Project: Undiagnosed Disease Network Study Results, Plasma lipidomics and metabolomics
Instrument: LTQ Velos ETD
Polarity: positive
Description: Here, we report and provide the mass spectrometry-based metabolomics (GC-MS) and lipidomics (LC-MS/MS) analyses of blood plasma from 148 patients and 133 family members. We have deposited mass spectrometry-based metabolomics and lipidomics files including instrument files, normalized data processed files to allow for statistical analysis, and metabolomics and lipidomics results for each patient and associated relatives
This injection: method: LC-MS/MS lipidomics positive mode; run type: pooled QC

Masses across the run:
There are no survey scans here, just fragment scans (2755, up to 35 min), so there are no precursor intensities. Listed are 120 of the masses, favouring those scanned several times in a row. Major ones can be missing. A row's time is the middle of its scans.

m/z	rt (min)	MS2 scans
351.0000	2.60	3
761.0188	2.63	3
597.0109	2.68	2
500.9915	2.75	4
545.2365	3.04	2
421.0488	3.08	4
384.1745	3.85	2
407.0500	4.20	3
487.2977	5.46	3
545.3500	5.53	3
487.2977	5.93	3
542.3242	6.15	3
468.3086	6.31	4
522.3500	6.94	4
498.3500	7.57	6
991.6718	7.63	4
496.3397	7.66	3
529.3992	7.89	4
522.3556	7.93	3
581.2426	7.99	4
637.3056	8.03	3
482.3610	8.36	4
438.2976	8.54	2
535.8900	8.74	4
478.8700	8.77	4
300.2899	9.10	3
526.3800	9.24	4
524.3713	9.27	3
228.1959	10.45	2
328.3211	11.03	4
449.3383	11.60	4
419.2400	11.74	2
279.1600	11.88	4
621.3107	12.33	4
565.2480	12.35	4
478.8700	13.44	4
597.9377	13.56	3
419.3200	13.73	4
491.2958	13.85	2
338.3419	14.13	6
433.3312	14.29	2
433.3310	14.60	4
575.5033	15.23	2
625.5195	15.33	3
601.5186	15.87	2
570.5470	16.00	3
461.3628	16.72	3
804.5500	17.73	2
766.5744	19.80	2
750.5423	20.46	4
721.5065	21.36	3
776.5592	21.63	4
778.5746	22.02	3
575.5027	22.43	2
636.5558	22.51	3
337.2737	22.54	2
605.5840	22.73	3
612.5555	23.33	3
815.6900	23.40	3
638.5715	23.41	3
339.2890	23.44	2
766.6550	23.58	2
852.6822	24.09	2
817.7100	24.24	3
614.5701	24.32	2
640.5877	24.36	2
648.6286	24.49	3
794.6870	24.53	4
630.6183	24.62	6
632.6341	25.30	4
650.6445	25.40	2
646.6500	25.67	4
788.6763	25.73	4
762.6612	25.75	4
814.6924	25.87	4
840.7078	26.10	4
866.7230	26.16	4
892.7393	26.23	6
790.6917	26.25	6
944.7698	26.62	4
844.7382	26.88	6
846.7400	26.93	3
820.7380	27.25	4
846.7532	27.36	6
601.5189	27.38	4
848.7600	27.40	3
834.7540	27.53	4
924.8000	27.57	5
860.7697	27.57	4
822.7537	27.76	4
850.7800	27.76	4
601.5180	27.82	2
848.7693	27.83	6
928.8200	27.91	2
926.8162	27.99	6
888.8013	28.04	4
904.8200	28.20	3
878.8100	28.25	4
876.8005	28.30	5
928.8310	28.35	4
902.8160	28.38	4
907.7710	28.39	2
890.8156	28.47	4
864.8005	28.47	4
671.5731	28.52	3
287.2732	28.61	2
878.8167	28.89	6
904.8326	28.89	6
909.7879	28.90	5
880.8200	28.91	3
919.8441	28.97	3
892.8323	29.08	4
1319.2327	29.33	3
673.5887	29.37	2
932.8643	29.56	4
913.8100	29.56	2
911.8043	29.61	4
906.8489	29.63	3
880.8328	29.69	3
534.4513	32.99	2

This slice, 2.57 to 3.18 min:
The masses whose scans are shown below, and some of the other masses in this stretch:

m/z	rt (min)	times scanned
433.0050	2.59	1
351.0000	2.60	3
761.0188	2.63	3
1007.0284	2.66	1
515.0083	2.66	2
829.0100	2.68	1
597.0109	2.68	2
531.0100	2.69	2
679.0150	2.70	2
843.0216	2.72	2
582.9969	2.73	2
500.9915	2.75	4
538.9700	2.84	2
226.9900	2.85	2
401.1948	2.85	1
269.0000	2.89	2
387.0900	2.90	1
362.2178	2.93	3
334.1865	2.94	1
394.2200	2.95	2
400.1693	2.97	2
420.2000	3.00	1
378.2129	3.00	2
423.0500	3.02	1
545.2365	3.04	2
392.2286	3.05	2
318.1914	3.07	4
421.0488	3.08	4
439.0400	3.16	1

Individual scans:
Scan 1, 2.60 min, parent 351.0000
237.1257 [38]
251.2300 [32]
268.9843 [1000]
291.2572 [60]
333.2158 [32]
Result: Reads as salt cluster ion (C8H12O8Na5+). A better scan would help confirm this.

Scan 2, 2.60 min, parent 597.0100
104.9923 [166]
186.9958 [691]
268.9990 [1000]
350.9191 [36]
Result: Reads as salt cluster ion (C14H21O14Na8+).

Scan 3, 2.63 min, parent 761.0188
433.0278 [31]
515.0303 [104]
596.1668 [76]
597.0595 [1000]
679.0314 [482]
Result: Reads as salt cluster ion (C18H27O18Na10+). A better scan would help confirm this.

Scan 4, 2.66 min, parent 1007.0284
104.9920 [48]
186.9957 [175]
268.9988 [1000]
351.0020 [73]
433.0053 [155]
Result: Reads as salt cluster ion (C24H36O24Na13+).

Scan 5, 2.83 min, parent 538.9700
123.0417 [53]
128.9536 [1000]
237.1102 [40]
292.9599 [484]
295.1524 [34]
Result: Likely inorganic or metal-containing ion. A better scan would help confirm this.

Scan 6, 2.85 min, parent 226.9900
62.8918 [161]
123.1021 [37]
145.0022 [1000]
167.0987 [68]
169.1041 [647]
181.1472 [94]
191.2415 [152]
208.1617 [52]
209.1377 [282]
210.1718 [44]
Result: Likely inorganic or metal-containing ion. A better scan would help confirm this.

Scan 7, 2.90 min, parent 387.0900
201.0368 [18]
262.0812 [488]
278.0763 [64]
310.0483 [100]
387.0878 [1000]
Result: Candidate ion formulas, none certain: C20H19O6S+, score 0.37.

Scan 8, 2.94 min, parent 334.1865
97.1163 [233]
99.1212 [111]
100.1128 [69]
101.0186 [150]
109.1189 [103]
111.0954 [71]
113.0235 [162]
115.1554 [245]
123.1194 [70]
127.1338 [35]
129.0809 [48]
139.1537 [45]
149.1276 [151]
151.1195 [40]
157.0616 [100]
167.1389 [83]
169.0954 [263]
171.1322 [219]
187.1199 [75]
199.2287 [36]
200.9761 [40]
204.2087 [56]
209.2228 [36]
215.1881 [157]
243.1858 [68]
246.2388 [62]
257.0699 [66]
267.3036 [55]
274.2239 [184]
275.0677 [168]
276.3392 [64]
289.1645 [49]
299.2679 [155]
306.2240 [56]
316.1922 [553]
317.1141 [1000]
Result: Ion formula probably C15H28NO7+. A better scan would help confirm this.

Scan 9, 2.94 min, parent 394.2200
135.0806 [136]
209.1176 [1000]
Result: Likely Bisphenol A bis(2,3-dihydroxypropyl) ether, CC(C)(c1ccc(OCC(O)CO)cc1)c1ccc(OCC(O)CO)cc1 (C21H28O6, [M+NH4]+). Likely class: Benzene and substituted derivatives.
Chance of each structure for C21H28O6 [M+NH4]+: Bisphenol A bis(2,3-dihydroxypropyl) ether, CC(C)(c1ccc(OCC(O)CO)cc1)c1ccc(OCC(O)CO)cc1, p=84%; not listed, p=16%

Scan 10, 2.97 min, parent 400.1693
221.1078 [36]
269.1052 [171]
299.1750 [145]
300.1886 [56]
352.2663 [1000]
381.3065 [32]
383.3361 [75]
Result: Ion formula probably C21H26N3O3S+. A better scan would help confirm this.

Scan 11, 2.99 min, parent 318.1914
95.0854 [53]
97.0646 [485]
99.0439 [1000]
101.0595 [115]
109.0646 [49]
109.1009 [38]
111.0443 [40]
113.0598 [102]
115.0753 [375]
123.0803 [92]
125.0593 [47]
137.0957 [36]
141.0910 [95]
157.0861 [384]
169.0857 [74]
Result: Ion C15H28NO6+, likely [M+NH4]+ of C15H24O6; structure open.
Chance of each structure for C15H24O6 [M+NH4]+: CC=COC1C(C2COC(C)(C)O2)OC2OC(C)(C)OC21, p=11%; not listed, p=89%

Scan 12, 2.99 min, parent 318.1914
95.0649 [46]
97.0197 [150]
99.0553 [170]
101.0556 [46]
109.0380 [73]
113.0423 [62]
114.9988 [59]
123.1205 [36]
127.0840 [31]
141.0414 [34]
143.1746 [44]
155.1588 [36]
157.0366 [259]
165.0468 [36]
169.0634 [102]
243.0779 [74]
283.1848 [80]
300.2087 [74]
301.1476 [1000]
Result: Ion formula C15H28NO6+; adduct and structure open. A better scan would help confirm this. Much of the strong signal is not assigned to this ion.

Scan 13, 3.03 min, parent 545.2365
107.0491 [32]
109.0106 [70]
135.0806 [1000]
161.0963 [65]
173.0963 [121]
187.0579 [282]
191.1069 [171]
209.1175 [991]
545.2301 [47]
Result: Candidate ion formulas, none certain: C27H38NaO10+, score 0.13. Low-mass fragments fit 135.0806 C9H11O+.

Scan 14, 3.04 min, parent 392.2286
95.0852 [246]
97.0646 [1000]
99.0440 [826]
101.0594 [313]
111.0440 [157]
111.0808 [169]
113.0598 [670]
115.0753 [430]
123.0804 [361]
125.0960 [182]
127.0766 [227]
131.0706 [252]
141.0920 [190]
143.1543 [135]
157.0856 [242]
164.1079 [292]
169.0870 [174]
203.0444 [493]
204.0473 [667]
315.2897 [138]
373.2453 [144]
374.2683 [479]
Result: Ion formula probably C18H34NO8+.

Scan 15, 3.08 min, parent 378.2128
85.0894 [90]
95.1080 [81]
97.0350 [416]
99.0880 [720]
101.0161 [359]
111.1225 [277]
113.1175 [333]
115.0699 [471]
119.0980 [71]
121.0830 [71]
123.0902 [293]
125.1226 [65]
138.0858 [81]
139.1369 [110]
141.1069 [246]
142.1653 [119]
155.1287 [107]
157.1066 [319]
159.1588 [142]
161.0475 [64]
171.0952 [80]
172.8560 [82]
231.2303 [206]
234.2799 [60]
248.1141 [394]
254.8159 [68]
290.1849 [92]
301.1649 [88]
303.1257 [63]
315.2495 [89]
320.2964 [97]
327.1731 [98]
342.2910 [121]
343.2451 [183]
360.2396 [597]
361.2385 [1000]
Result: Ion formula probably C17H32NO8+. A better scan would help confirm this.

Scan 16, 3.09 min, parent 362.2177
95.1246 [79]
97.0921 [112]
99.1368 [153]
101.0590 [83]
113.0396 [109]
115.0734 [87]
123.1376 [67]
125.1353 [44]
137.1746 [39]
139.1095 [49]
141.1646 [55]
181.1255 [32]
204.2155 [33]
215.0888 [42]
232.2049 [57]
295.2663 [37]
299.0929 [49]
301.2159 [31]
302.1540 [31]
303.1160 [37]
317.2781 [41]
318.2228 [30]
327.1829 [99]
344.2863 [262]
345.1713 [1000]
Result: Ion formula C17H32NO7+; adduct and structure open. A better scan would help confirm this.

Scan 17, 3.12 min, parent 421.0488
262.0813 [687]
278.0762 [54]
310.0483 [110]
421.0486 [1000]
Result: Candidate ion formulas, none certain: C13H17N4O8S2+, score 0.09.

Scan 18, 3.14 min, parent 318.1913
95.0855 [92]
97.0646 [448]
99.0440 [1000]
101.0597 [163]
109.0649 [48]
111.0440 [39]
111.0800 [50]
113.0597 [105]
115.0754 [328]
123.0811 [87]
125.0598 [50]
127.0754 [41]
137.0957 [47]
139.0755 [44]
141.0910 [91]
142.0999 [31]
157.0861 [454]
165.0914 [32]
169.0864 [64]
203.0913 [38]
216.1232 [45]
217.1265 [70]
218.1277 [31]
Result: Ion C15H28NO6+, likely [M+NH4]+ of C15H24O6; structure open.
Chance of each structure for C15H24O6 [M+NH4]+: CC=COC1C(C2COC(C)(C)O2)OC2OC(C)(C)OC21, p=11%; not listed, p=89%

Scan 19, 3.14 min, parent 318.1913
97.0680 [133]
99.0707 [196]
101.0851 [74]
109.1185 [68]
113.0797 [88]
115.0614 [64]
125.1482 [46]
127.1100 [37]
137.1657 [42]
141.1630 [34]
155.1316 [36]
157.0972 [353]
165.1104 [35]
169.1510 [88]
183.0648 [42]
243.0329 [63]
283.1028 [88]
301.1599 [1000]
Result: Ion formula probably C15H28NO6+. A better scan would help confirm this. Much of the strong signal is not assigned to this ion.

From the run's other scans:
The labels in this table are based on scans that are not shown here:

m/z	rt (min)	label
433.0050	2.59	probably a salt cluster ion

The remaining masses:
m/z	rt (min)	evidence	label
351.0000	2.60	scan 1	probably a salt cluster ion
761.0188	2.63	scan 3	probably a salt cluster ion
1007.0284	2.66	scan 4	probably a salt cluster ion
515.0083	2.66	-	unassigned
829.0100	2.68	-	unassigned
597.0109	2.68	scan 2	probably a salt cluster ion
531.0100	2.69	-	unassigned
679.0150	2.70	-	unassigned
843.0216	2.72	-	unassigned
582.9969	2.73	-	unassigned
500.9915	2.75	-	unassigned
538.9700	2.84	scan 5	probably an inorganic or metal-containing ion
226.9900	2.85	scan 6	probably an inorganic or metal-containing ion
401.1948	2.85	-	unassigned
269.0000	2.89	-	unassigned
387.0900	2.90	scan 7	unassigned
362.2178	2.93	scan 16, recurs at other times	probably C17H32NO7+ (perhaps background, or a peak's tail)
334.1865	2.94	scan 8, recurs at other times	tentatively C15H28NO7+ (perhaps background, or a peak's tail)
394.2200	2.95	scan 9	likely Bisphenol A bis(2,3-dihydroxypropyl) ether, C21H28O6 [M+NH4]+, usually a lab contaminant
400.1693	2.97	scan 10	tentatively C21H26N3O3S+
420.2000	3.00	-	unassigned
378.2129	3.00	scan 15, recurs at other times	tentatively C17H32NO8+ (perhaps background, or a peak's tail)
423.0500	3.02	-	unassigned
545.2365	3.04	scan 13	unassigned
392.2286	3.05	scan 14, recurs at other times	tentatively C18H34NO8+ (perhaps background, or a peak's tail)
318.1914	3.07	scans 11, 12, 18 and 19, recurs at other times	probably C15H24O6 [M+NH4]+ (perhaps background, or a peak's tail)
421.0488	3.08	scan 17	unassigned
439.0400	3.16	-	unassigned